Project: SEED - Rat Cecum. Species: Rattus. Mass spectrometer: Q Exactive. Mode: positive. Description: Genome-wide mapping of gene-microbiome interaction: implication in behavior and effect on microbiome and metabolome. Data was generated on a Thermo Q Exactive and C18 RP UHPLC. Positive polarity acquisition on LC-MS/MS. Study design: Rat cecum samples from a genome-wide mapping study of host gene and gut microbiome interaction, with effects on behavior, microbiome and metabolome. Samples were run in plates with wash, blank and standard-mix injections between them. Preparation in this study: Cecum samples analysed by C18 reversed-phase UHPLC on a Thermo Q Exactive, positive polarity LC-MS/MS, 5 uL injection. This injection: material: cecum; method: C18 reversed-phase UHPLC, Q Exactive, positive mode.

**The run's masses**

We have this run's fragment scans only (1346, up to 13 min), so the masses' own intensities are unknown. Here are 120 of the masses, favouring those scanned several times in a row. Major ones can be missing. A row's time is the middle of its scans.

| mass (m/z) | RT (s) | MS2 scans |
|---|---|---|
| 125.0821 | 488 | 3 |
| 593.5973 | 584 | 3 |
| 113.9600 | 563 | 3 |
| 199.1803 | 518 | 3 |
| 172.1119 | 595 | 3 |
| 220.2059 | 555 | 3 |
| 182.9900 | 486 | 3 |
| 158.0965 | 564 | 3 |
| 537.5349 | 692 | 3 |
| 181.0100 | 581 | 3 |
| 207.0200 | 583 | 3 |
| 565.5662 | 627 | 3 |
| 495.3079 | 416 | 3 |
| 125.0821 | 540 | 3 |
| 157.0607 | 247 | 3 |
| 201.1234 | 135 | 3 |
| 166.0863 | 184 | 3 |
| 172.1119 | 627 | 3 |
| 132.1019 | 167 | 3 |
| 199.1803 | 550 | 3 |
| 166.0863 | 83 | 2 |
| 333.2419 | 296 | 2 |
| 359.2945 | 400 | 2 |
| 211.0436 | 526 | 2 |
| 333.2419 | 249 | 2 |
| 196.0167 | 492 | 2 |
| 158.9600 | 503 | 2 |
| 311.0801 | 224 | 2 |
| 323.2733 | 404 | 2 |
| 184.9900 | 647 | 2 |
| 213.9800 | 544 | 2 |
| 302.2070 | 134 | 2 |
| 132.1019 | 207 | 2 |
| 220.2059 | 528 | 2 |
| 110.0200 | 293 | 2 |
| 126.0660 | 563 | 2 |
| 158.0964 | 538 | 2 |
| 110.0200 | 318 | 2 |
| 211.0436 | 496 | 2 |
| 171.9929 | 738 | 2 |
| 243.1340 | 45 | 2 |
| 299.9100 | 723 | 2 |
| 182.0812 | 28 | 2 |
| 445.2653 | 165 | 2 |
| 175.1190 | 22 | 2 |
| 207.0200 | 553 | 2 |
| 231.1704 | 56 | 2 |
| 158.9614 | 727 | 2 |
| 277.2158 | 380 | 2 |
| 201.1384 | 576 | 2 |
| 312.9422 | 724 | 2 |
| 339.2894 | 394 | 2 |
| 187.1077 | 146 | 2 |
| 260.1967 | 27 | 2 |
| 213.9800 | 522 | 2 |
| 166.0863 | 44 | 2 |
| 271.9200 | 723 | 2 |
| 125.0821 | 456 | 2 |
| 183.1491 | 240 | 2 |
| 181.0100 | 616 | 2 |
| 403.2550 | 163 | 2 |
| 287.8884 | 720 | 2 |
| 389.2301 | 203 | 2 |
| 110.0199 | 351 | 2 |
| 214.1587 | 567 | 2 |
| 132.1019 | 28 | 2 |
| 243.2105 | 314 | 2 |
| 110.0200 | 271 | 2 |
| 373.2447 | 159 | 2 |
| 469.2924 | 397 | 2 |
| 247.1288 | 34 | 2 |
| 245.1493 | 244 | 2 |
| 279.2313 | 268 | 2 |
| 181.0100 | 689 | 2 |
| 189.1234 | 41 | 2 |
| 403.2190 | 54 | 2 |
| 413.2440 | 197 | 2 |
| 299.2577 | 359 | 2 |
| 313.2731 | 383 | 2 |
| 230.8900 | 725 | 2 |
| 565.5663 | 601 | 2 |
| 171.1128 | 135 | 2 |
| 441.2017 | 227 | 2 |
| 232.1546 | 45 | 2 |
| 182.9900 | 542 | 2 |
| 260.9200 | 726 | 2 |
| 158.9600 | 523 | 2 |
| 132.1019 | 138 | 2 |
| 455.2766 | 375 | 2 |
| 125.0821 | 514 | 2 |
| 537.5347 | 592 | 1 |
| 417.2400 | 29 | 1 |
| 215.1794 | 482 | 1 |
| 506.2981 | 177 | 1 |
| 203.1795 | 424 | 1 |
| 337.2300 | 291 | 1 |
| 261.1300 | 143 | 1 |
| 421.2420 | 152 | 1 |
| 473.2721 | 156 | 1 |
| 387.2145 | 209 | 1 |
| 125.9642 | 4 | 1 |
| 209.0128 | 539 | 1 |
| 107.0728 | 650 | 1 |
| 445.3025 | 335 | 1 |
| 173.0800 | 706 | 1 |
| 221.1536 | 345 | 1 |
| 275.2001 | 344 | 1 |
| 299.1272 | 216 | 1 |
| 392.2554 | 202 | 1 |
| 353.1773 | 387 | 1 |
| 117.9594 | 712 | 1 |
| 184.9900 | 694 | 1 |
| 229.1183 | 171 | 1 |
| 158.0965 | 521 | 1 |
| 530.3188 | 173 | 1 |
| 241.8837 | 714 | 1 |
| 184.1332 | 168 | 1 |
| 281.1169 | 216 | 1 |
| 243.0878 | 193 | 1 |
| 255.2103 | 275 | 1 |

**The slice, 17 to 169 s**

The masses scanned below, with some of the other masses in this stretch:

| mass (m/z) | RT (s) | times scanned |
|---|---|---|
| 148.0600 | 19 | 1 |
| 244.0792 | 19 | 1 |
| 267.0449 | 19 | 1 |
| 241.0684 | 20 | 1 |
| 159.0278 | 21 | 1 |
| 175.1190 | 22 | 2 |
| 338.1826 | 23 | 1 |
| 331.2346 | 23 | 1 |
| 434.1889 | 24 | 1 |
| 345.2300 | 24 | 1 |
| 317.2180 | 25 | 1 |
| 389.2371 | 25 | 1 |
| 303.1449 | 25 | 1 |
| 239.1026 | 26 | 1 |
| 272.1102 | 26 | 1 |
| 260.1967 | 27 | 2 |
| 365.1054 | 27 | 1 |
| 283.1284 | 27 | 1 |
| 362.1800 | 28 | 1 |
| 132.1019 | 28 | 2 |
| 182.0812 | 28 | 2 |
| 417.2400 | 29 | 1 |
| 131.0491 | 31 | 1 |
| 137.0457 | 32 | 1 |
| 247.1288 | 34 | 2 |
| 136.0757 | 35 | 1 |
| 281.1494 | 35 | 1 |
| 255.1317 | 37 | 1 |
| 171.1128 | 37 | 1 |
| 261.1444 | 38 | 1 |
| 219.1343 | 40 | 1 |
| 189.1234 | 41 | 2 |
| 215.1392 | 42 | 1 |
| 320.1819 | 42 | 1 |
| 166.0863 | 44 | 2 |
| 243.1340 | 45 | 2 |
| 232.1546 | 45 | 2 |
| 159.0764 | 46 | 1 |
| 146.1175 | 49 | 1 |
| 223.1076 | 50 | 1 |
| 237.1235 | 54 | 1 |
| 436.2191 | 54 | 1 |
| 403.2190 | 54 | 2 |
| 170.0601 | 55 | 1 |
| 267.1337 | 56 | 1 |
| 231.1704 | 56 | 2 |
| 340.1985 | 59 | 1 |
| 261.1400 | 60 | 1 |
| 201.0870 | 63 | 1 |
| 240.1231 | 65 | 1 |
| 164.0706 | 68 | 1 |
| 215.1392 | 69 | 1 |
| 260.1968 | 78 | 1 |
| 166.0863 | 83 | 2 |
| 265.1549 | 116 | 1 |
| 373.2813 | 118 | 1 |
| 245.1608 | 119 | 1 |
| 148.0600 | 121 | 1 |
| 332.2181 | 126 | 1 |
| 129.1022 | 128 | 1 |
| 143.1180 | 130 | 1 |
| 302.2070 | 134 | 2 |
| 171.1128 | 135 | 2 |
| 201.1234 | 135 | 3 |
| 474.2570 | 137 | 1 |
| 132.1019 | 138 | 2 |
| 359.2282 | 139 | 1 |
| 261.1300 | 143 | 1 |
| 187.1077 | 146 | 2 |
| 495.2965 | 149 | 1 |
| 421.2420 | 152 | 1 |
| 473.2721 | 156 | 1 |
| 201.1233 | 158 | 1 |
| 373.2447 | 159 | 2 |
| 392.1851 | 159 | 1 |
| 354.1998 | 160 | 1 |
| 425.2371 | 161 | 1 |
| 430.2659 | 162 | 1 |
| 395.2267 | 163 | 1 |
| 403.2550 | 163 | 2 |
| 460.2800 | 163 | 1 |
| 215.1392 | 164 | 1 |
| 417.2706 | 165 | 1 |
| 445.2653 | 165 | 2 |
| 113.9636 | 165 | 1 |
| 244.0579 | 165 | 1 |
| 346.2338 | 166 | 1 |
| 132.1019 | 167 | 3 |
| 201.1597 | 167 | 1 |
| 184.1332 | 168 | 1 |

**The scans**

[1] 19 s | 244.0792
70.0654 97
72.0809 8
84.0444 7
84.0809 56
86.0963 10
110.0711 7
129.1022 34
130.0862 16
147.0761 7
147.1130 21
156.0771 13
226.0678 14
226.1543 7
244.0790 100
Tentatively N-acetylglucosamine, CC(=O)NC1C(O)OC(CO)C(O)C1O or a related isomer (C8H15NO6, [M+Na]+). Class: Organooxygen compounds.
Ranked candidates for C8H15NO6 [M+Na]+: N-acetylglucosamine, CC(=O)NC1C(O)OC(CO)C(O)C1O: 0.33; N-Acetyl-D-Mannosamine, CC(=O)NC(C=O)C(O)C(O)C(O)CO: 0.19; not listed: 0.48
Annotated peaks: 70.0654 C4H8N+; 72.0809 C4H10N+; 84.0444 C4H6NO+; 84.0809 C5H10N+; 86.0963 C5H12N+; 130.0862 C6H12NO2+; 226.0678 C8H13NNaO5+ (H2O lost); 244.0790 precursor

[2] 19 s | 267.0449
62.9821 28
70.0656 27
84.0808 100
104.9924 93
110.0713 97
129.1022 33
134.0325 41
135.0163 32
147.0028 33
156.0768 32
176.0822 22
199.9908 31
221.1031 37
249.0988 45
Losses from the precursor: C6H10O5 to 104.9924. Low-mass fragments fit 70.0656 C4H8N+. Possible markers: 70.0656 (proline immonium). No formula scored well. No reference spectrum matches.

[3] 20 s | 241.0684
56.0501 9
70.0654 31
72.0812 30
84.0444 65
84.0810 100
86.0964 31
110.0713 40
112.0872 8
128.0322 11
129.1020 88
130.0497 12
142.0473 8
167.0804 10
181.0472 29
Losses from the precursor: C2H4O2 to 181.0472. Low-mass fragments fit 130.0497 C5H8NO3+, 110.0713 C5H8N3+, 84.0444 C4H6NO+, 70.0654 C4H8N+, 56.0501 C3H6N+. Possible markers: 110.0713 (histidine immonium), 84.0444 (glutamate or glutamine fragment), 70.0654 (proline immonium). No formula scored well. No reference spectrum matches.

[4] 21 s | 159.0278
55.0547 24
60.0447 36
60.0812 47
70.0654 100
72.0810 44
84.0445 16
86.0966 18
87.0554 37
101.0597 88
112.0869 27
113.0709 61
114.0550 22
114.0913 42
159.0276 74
Composition C5H4N4NaO+; not identified further. May be an in-source fragment. Some main peaks are unassigned, so the spectrum may be mixed.

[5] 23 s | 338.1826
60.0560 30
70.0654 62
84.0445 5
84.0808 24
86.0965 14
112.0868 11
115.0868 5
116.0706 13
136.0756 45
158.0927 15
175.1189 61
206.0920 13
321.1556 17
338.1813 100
Likely Kyotorphin, N=C(N)NCCCC(NC(=O)C(N)Cc1ccc(O)cc1)C(=O)O or a close isomer (C15H23N5O4, [M+H]+). Class: Carboxylic acids and derivatives.
Annotated peaks: 70.0654 C4H8N+; 84.0445 C4H6NO+; 84.0808 C5H10N+; 86.0965 C5H12N+; 112.0868 C5H10N3+; 115.0868 C5H11N2O+; 116.0706 C5H10NO2+; 136.0756 C8H10NO+; 158.0927 C6H12N3O2+; 175.1189 C6H15N4O2+; 206.0920 C10H12N3O2+; 321.1556 C15H21N4O4+ (NH3 lost); 338.1813 precursor

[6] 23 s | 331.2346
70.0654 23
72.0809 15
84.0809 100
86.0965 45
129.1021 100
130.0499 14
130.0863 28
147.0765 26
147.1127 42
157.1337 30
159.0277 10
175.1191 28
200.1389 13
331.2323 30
Tentatively alanylisoleucyllysine, CCC(C)C(NC(=O)C(C)N)C(=O)NC(CCCCN)C(=O)O or a related isomer (C15H30N4O4, [M+H]+).
Ranked candidates for C15H30N4O4 [M+H]+: alanylisoleucyllysine, CCC(C)C(NC(=O)C(C)N)C(=O)NC(CCCCN)C(=O)O: 0.08; alanylleucyllysine, CC(C)CC(NC(=O)C(C)N)C(=O)NC(CCCCN)C(=O)O: 0.06; not listed: 0.86
Annotated peaks: 70.0654 C4H8N+; 72.0809 C4H10N+; 84.0809 C5H10N+; 86.0965 C5H12N+; 129.1021 C6H13N2O+; 130.0499 C5H8NO3+; 130.0863 C6H12NO2+; 147.0765 C5H11N2O3+; 147.1127 C6H15N2O2+; 157.1337 C8H17N2O+; 159.0277 C4H5N3O4+•; 175.1191 C6H15N4O2+; 200.1389 C9H18N3O2+; 331.2323 precursor

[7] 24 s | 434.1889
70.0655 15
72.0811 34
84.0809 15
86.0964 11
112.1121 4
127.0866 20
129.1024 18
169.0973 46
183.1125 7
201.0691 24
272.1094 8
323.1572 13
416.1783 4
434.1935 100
Low-mass fragments fit 169.0973 C8H13N2O2+, 129.1024 C6H13N2O+, 127.0866 C6H11N2O+, 112.1121 C7H14N+, 86.0964 C5H12N+, 84.0809 C5H10N+, 72.0811 C4H10N+, 70.0655 C4H8N+. Possible markers: 86.0964 (leucine or isoleucine immonium), 84.0809 (lysine or pipecolate immonium), 70.0655 (proline immonium). Candidate ion formulas, none certain: C19H29N3NaO7+, score 0.41. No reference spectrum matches.

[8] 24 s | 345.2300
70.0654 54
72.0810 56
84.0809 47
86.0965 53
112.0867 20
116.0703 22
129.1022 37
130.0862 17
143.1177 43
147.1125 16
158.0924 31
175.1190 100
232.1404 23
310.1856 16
Low-mass fragments fit 158.0924 C6H12N3O2+, 147.1125 C6H15N2O2+, 143.1177 C7H15N2O+, 130.0862 C6H12NO2+, 129.1022 C6H13N2O+, 116.0703 C5H10NO2+, 112.0867 C5H10N3+, 86.0965 C5H12N+, 84.0809 C5H10N+, 72.0810 C4H10N+, 70.0654 C4H8N+. Possible markers: 86.0965 (leucine or isoleucine immonium), 84.0809 (lysine or pipecolate immonium), 70.0654 (proline immonium). No formula scored well. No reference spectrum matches.

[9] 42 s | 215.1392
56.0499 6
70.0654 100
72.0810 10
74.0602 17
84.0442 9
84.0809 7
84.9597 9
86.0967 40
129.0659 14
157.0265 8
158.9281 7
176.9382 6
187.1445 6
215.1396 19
Likely formula C10H18N2O3 ([M+H]+, ion C10H19N2O3+). Class: Carboxylic acids and derivatives.
Annotated peaks: 56.0499 C3H6N+; 70.0654 C4H8N+; 72.0810 C4H10N+; 74.0602 C3H8NO+; 84.0442 C4H6NO+; 84.0809 C5H10N+; 86.0967 C5H12N+; 129.0659 C5H9N2O2+ (C5H10O lost); 187.1445 C9H19N2O2+ (CO lost); 215.1396 precursor

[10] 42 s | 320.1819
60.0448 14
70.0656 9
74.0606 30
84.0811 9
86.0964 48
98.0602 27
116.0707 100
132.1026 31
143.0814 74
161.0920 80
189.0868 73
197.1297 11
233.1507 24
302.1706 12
Likely formula C13H25N3O6 ([M+H]+, ion C13H26N3O6+). Class: Carboxylic acids and derivatives.
Ranked candidates for C13H25N3O6 [M+H]+: Ser-Thr-Ile, CCC(C)C(NC(=O)C(NC(=O)C(N)CO)C(C)O)C(=O)O: 0.11; Ser-Thr-Leu, CC(C)CC(NC(=O)C(NC(=O)C(N)CO)C(C)O)C(=O)O: 0.10; not listed: 0.79
Annotated peaks: 60.0448 C2H6NO+; 70.0656 C4H8N+; 74.0606 C3H8NO+; 84.0811 C5H10N+; 86.0964 C5H12N+; 98.0602 C5H8NO+; 116.0707 C5H10NO2+; 132.1026 C6H14NO2+; 143.0814 C6H11N2O2+; 161.0920 C6H13N2O3+; 189.0868 C7H13N2O4+; 302.1706 C13H24N3O5+ (H2O lost)

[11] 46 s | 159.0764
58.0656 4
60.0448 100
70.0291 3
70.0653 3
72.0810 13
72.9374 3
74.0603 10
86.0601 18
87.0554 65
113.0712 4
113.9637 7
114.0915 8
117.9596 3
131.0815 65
Composition C6H11N2O3+; not identified further. Class: Carboxylic acids and derivatives.
Annotated peaks: 58.0656 C3H8N+; 60.0448 C2H6NO+ (C4H5NO2 lost); 72.0810 C4H10N+ (C2HNO3 lost); 74.0603 C3H8NO+ (C3H3NO2 lost); 86.0601 C4H8NO+ (C2H3NO2 lost); 87.0554 C3H7N2O+ (C3H4O2 lost); 131.0815 C5H11N2O2+ (CO lost)

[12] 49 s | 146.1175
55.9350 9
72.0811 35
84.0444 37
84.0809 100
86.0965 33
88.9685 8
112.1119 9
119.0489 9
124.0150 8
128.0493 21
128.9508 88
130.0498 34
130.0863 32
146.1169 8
Composition C7H16NO2+; not identified further. Class: Carboxylic acids and derivatives.
Annotated peaks: 72.0811 C4H10N+ (C3H6O2 lost); 84.0444 C4H6NO+; 84.0809 C5H10N+ (C2H6O2 lost); 86.0965 C5H12N+ (C2H4O2 lost); 130.0863 C6H12NO2+ (CH4 lost); 146.1169 precursor

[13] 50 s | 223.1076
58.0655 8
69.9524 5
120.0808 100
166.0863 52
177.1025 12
[M+H]+ of C11H14N2O3: Glycyl-phenylalanine, NCC(=O)NC(Cc1ccccc1)C(=O)O, or an isomer much like it. Class: Carboxylic acids and derivatives.
Annotated peaks: 58.0655 C3H8N+; 120.0808 C8H10N+; 166.0863 C9H12NO2+ (C2H3NO lost); 177.1025 C10H13N2O+ (CH2O2 lost)

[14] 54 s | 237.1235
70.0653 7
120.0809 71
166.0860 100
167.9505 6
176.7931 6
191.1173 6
Likely formula C12H16N2O3 ([M+H]+, ion C12H17N2O3+). Class: Carboxylic acids and derivatives.
Ranked candidates for C12H16N2O3 [M+H]+: Ala-phe, CC(N)C(=O)NC(Cc1ccccc1)C(=O)O: 0.30; not listed: 0.70
Annotated peaks: 70.0653 C4H8N+; 120.0809 C8H10N+; 166.0860 C9H12NO2+ (C3H5NO lost); 191.1173 C11H15N2O+ (CH2O2 lost)

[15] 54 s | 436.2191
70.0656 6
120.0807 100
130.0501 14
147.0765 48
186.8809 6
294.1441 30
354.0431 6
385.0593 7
Likely formula C20H29N5O6 ([M+H]+, ion C20H30N5O6+).
Ranked candidates for C20H29N5O6 [M+H]+: CC(N)C(=O)NC(C)C(=O)NC(Cc1ccccc1)C(=O)NC(CCC(N)=O)C(=O)O (in silico): 0.14; not listed: 0.86
Annotated peaks: 70.0656 C4H8N+; 120.0807 C8H10N+; 130.0501 C5H8NO3+; 147.0765 C5H11N2O3+; 294.1441 C14H20N3O4+

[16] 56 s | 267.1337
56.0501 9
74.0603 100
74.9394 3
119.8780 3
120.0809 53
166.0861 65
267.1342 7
[M+H]+ of C13H18N2O4: H-Thr-Phe-OH, CC(O)C(N)C(=O)NC(Cc1ccccc1)C(=O)O, or an isomer much like it. Class: Carboxylic acids and derivatives.
Annotated peaks: 56.0501 C3H6N+; 74.0603 C3H8NO+; 120.0809 C8H10N+; 166.0861 C9H12NO2+; 267.1342 precursor

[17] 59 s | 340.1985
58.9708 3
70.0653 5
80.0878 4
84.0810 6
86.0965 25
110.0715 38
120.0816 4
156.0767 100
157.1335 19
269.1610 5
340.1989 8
Likely formula C15H25N5O4 ([M+H]+, ion C15H26N5O4+). Class: Polypeptides.
Ranked candidates for C15H25N5O4 [M+H]+: CCC(C)C(NC(=O)C(C)N)C(=O)NC(Cc1cnc[nH]1)C(=O)O: 0.46; CC(C)CC(NC(=O)C(C)N)C(=O)NC(Cc1cnc[nH]1)C(=O)O: 0.05; not listed: 0.49
Annotated peaks: 70.0653 C4H8N+; 84.0810 C5H10N+; 86.0965 C5H12N+; 110.0715 C5H8N3+; 120.0816 C8H10N+; 156.0767 C6H10N3O2+; 157.1335 C8H17N2O+; 269.1610 C12H21N4O3+ (C3H5NO lost); 340.1989 precursor

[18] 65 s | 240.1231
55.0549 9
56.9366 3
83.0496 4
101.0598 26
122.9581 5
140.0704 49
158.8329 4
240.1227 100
Composition C12H18NO4+; not identified further.
Ranked candidates for C12H17NO4 [M+H]+: CCc1c(O)c(=O)ccn1CCCCC(=O)O (in silico): 0.17; not listed: 0.83
Annotated peaks: 55.0549 C4H7+; 83.0496 C5H7O+; 101.0598 C5H9O2+; 140.0704 C7H10NO2+; 240.1227 precursor

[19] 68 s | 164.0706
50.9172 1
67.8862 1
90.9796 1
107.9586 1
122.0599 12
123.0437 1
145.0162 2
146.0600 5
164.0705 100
Composition C9H10NO2+; not identified further.
Ranked candidates for C9H9NO2 [M+H]+: 4-Acetamidobenzaldehyde, CC(=O)Nc1ccc(C=O)cc1: 0.10; 7-Hydroxy-3,4-dihydrocarbostyril, O=C1CCc2ccc(O)cc2N1: 0.04; not listed: 0.86
Annotated peaks: 122.0599 C7H8NO+ (C2H2O lost); 123.0437 C7H7O2+ (C2H3N lost); 146.0600 C9H8NO+ (H2O lost); 164.0705 precursor

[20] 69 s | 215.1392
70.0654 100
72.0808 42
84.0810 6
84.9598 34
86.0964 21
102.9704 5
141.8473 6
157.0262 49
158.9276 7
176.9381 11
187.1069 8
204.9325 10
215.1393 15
Likely formula C10H18N2O3 ([M+H]+, ion C10H19N2O3+). Class: Carboxylic acids and derivatives.
Ranked candidates for C10H18N2O3 [M+H]+: H-Pro-Val-OH, CC(C)C(NC(=O)C1CCCN1)C(=O)O: 0.25; not listed: 0.75
Annotated peaks: 70.0654 C4H8N+; 72.0808 C4H10N+; 84.0810 C5H10N+; 86.0964 C5H12N+; 187.1069 C8H15N2O3+ (C2H4 lost); 215.1393 precursor

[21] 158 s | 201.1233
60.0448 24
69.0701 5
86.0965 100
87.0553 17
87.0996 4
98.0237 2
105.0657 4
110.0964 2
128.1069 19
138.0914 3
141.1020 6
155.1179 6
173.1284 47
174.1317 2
Composition C9H17N2O3+; not identified further.
Annotated peaks: 60.0448 C2H6NO+; 69.0701 C5H9+; 86.0965 C5H12N+; 87.0553 C3H7N2O+; 128.1069 C7H14NO+ (C2H3NO2 lost); 141.1020 C7H13N2O+ (C2H4O2 lost); 155.1179 C8H15N2O+ (CH2O2 lost); 173.1284 C8H17N2O2+ (CO lost)

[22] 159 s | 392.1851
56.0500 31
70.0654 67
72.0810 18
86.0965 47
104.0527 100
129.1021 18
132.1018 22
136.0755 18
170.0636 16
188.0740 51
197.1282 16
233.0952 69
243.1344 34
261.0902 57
Tentatively Met-Glu-Leu, CSCCC(N)C(=O)NC(CCC(=O)O)C(=O)NC(CC(C)C)C(=O)O or a related isomer (C16H29N3O6S, [M+H]+).
Ranked candidates for C16H29N3O6S [M+H]+: Met-Glu-Leu, CSCCC(N)C(=O)NC(CCC(=O)O)C(=O)NC(CC(C)C)C(=O)O: 0.08; Met-Glu-Ile, CCC(C)C(NC(=O)C(CCC(=O)O)NC(=O)C(N)CCSC)C(=O)O: 0.06; not listed: 0.86
Annotated peaks: 56.0500 C3H6N+; 70.0654 C4H8N+; 72.0810 C4H10N+; 86.0965 C5H12N+; 104.0527 C4H10NS+; 129.1021 C6H13N2O+; 132.1018 C6H14NO2+; 136.0755 C8H10NO+; 170.0636 C8H12NOS+; 188.0740 C8H14NO2S+; 197.1282 C10H17N2O2+; 233.0952 C9H17N2O3S+; 243.1344 C11H19N2O4+; 261.0902 C10H17N2O4S+

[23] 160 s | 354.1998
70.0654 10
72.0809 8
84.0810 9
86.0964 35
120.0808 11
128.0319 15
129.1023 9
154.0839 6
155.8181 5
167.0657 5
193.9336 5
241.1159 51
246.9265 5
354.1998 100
Likely formula C15H29N3O5 ([M+Na]+, ion C15H29N3NaO5+).
Annotated peaks: 70.0654 C4H8N+; 72.0809 C4H10N+; 84.0810 C5H10N+; 86.0964 C5H12N+; 120.0808 C8H10N+; 128.0319 C3H7NNaO3+; 129.1023 C6H13N2O+; 154.0839 C6H13NNaO2+; 167.0657 C4H11N2O5+; 241.1159 C9H18N2NaO4+; 354.1998 precursor

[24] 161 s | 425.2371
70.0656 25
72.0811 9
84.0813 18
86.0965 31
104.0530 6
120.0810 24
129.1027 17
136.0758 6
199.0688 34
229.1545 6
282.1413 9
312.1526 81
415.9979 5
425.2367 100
Best ion formula, uncertain: C18H34N4NaO6+. This ion alone may not settle the call.
Annotated peaks: 70.0656 C4H8N+; 72.0811 C4H10N+; 84.0813 C5H10N+; 86.0965 C5H12N+; 120.0810 C8H10N+; 129.1027 C6H13N2O+; 136.0758 C8H10NO+; 199.0688 C6H12N2NaO4+; 229.1545 C11H21N2O3+; 282.1413 C11H21N3NaO4+; 312.1526 C12H23N3NaO5+; 425.2367 precursor

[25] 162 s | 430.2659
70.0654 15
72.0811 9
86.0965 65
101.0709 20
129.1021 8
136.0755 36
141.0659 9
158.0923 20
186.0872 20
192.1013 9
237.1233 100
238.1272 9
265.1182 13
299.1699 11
Likely formula C19H35N5O6 ([M+H]+, ion C19H36N5O6+). This ion alone may not settle the call.
Annotated peaks: 70.0654 C4H8N+; 72.0811 C4H10N+; 86.0965 C5H12N+; 101.0709 C4H9N2O+; 129.1021 C6H13N2O+; 136.0755 C8H10NO+; 141.0659 C6H9N2O2+; 158.0923 C6H12N3O2+; 186.0872 C7H12N3O3+; 192.1013 C11H14NO2+; 237.1233 C12H17N2O3+

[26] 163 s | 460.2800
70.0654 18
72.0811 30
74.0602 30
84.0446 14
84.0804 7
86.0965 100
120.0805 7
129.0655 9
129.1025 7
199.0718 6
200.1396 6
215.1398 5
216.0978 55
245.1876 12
Best ion formula, uncertain: C25H38N3O5+. This ion alone may not settle the call.
Annotated peaks: 70.0654 C4H8N+; 72.0811 C4H10N+; 74.0602 C3H8NO+; 84.0446 C4H6NO+; 84.0804 C5H10N+; 86.0965 C5H12N+; 120.0805 C8H10N+; 129.0655 C5H9N2O2+; 129.1025 C6H13N2O+; 199.0718 C8H11N2O4+; 200.1396 C9H18N3O2+; 215.1398 C10H19N2O3+; 216.0978 C8H14N3O4+; 245.1876 C15H23N3+•

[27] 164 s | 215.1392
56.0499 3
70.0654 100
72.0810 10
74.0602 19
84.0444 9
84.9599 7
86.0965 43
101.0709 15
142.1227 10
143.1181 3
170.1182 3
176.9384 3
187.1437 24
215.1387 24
Composition C10H19N2O3+; not identified further. Class: Carboxylic acids and derivatives. May be an in-source fragment.
Annotated peaks: 70.0654 C4H8N+; 72.0810 C4H10N+; 74.0602 C3H8NO+; 84.0444 C4H6NO+; 86.0965 C5H12N+; 101.0709 C4H9N2O+; 142.1227 C8H16NO+ (C2H3NO2 lost); 187.1437 C9H19N2O2+ (CO lost); 215.1387 precursor

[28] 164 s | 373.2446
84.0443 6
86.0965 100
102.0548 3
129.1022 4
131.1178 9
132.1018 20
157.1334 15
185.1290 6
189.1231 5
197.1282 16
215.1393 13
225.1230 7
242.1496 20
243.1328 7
Tentatively Gln-Leu-Ile, CCC(C)C(NC(=O)C(CC(C)C)NC(=O)C(N)CCC(N)=O)C(=O)O or a related isomer (C17H32N4O5, [M+H]+). Class: Carboxylic acids and derivatives.
Annotated peaks: 84.0443 C4H6NO+; 86.0965 C5H12N+; 131.1178 C6H15N2O+; 132.1018 C6H14NO2+; 157.1334 C8H17N2O+; 185.1290 C9H17N2O2+; 189.1231 C8H17N2O3+; 197.1282 C10H17N2O2+; 215.1393 C10H19N2O3+; 225.1230 C11H17N2O3+; 242.1496 C11H20N3O3+; 243.1328 C11H19N2O4+

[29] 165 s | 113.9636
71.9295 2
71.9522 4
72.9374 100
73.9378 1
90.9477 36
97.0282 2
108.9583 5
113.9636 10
Likely iron adduct ion: FeC2H4NO+.

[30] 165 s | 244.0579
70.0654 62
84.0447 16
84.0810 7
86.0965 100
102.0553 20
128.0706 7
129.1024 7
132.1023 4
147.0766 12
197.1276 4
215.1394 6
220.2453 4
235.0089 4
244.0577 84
Composition C11H11NNaO4+; not identified further. This ion alone may not settle the call.

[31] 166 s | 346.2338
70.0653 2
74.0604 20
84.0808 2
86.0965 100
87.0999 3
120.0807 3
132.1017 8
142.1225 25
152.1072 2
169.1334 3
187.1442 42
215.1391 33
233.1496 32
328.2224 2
Likely formula C16H31N3O5 ([M+H]+, ion C16H32N3O5+). Class: Polypeptides.
Ranked candidates for C16H31N3O5 [M+H]+: Thr-Ile-Ile, CCC(C)C(NC(=O)C(NC(=O)C(N)C(C)O)C(C)CC)C(=O)O: 0.13; Thr-Ile-Leu, CCC(C)C(NC(=O)C(N)C(C)O)C(=O)NC(CC(C)C)C(=O)O: 0.07; Thr-Leu-Ile, CCC(C)C(NC(=O)C(CC(C)C)NC(=O)C(N)C(C)O)C(=O)O: 0.05; not listed: 0.75
Annotated peaks: 74.0604 C3H8NO+; 86.0965 C5H12N+; 132.1017 C6H14NO2+; 142.1225 C8H16NO+; 187.1442 C9H19N2O2+; 215.1391 C10H19N2O3+; 233.1496 C10H21N2O4+

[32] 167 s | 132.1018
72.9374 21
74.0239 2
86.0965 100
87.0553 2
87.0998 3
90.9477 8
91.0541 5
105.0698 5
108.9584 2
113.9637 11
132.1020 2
Tentatively Isoleucine, CCC(C)C(N)C(=O)O or a related isomer (C6H13NO2, [M+H]+). Class: Carboxylic acids and derivatives.
Annotated peaks: 86.0965 C5H12N+ (CH2O2 lost); 132.1020 precursor

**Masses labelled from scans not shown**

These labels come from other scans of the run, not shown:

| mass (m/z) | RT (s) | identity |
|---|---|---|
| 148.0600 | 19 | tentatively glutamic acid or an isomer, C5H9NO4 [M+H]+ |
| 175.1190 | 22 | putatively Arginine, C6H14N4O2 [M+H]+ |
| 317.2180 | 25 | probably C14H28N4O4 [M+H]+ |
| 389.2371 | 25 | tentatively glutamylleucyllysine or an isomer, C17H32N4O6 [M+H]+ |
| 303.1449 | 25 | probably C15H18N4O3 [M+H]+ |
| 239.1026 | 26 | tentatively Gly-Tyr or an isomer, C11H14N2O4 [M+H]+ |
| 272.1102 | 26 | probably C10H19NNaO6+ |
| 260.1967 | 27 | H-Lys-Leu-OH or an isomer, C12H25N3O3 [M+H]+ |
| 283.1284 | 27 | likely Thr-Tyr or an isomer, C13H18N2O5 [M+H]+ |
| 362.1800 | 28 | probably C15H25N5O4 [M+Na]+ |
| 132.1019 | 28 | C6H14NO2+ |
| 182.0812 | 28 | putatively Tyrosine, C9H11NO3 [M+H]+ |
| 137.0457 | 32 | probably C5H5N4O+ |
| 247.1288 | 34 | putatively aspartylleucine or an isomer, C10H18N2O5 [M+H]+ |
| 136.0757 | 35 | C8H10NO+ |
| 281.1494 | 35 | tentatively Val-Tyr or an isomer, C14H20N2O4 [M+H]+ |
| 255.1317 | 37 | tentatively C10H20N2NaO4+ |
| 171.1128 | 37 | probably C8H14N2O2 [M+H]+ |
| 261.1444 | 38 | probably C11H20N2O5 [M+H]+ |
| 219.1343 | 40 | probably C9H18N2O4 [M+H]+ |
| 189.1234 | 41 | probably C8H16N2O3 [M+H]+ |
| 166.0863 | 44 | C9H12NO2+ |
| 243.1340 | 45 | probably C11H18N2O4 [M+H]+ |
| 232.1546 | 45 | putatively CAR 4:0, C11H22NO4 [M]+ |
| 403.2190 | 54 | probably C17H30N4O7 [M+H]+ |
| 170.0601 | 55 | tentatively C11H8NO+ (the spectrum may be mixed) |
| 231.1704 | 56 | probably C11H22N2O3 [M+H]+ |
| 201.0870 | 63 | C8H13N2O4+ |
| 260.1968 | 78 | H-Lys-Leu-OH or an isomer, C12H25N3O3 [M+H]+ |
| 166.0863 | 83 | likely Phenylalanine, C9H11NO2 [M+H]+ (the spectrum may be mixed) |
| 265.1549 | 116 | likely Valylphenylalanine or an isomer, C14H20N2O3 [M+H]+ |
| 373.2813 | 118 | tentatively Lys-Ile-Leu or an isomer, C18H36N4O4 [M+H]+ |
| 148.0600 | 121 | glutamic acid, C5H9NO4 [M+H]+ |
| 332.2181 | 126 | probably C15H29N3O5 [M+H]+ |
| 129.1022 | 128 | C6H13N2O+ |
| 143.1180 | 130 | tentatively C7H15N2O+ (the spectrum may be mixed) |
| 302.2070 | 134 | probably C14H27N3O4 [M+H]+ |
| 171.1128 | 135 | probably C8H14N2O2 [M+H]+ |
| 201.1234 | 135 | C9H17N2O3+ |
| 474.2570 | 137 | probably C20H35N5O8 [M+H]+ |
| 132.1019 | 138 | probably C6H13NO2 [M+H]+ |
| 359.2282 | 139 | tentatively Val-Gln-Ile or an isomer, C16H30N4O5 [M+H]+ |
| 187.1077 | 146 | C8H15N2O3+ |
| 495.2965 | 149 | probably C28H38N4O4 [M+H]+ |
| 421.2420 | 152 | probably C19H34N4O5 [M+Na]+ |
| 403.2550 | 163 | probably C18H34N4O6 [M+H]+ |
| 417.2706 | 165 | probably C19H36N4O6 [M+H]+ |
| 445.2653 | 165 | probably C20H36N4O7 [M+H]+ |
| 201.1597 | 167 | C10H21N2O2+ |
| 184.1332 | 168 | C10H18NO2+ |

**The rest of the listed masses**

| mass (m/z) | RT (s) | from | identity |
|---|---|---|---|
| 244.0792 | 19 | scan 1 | tentatively N-acetylglucosamine or an isomer, C8H15NO6 [M+Na]+ |
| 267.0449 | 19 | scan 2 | unknown |
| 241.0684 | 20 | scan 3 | unknown |
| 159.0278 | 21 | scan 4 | probably C5H4N4NaO+ (the spectrum may be mixed) |
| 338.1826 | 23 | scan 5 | likely Kyotorphin or an isomer, C15H23N5O4 [M+H]+ |
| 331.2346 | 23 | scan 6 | tentatively alanylisoleucyllysine or an isomer, C15H30N4O4 [M+H]+ |
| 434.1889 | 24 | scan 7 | unknown |
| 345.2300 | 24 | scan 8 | unknown |
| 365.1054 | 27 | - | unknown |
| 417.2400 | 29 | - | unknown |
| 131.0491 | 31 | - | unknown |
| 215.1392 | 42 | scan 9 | probably C10H18N2O3 [M+H]+ |
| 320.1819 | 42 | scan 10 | probably C13H25N3O6 [M+H]+ |
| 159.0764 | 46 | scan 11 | C6H11N2O3+ |
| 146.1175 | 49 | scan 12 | C7H16NO2+ |
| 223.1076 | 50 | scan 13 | Glycyl-phenylalanine or an isomer, C11H14N2O3 [M+H]+ |
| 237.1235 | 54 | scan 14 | probably C12H16N2O3 [M+H]+ |
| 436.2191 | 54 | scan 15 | probably C20H29N5O6 [M+H]+ |
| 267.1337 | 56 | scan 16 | H-Thr-Phe-OH or an isomer, C13H18N2O4 [M+H]+ |
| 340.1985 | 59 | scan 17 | probably C15H25N5O4 [M+H]+ |
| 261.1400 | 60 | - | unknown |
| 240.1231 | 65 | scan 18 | C12H18NO4+ |
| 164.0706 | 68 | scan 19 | C9H10NO2+ |
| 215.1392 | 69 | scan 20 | probably C10H18N2O3 [M+H]+ |
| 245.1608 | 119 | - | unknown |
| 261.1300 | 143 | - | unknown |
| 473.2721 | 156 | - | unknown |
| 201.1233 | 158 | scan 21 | C9H17N2O3+ |
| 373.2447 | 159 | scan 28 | tentatively Gln-Leu-Ile or an isomer, C17H32N4O5 [M+H]+ |
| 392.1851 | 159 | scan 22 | tentatively Met-Glu-Leu or an isomer, C16H29N3O6S [M+H]+ |
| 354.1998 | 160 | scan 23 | probably C15H29N3O5 [M+Na]+ |
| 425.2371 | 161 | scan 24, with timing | probably [M+Na]+ of the molecule that gives 403.2550 (C18H34N4O6) |
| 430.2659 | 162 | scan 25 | probably C19H35N5O6 [M+H]+ |
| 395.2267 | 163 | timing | probably [M+Na]+ of the molecule that gives 373.2447 (tentatively Gln-Leu-Ile or an isomer) |
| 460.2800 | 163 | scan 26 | tentatively C25H38N3O5+ |
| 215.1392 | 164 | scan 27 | C10H19N2O3+ |
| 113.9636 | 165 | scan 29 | probably an iron adduct ion |
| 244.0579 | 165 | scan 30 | probably C11H11NNaO4+ |
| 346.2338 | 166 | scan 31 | probably C16H31N3O5 [M+H]+ |
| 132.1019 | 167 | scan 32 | tentatively Isoleucine or an isomer, C6H13NO2 [M+H]+ |

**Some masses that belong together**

- At 159 s, 2 masses probably come from one molecule, tentatively Gln-Leu-Ile or an isomer (C17H32N4O5): 373.2447 [M+H]+ and 395.2267 [M+Na]+.
- At 163 s, 2 masses probably come from one molecule, C18H34N4O6: 403.2550 [M+H]+ and 425.2371 [M+Na]+.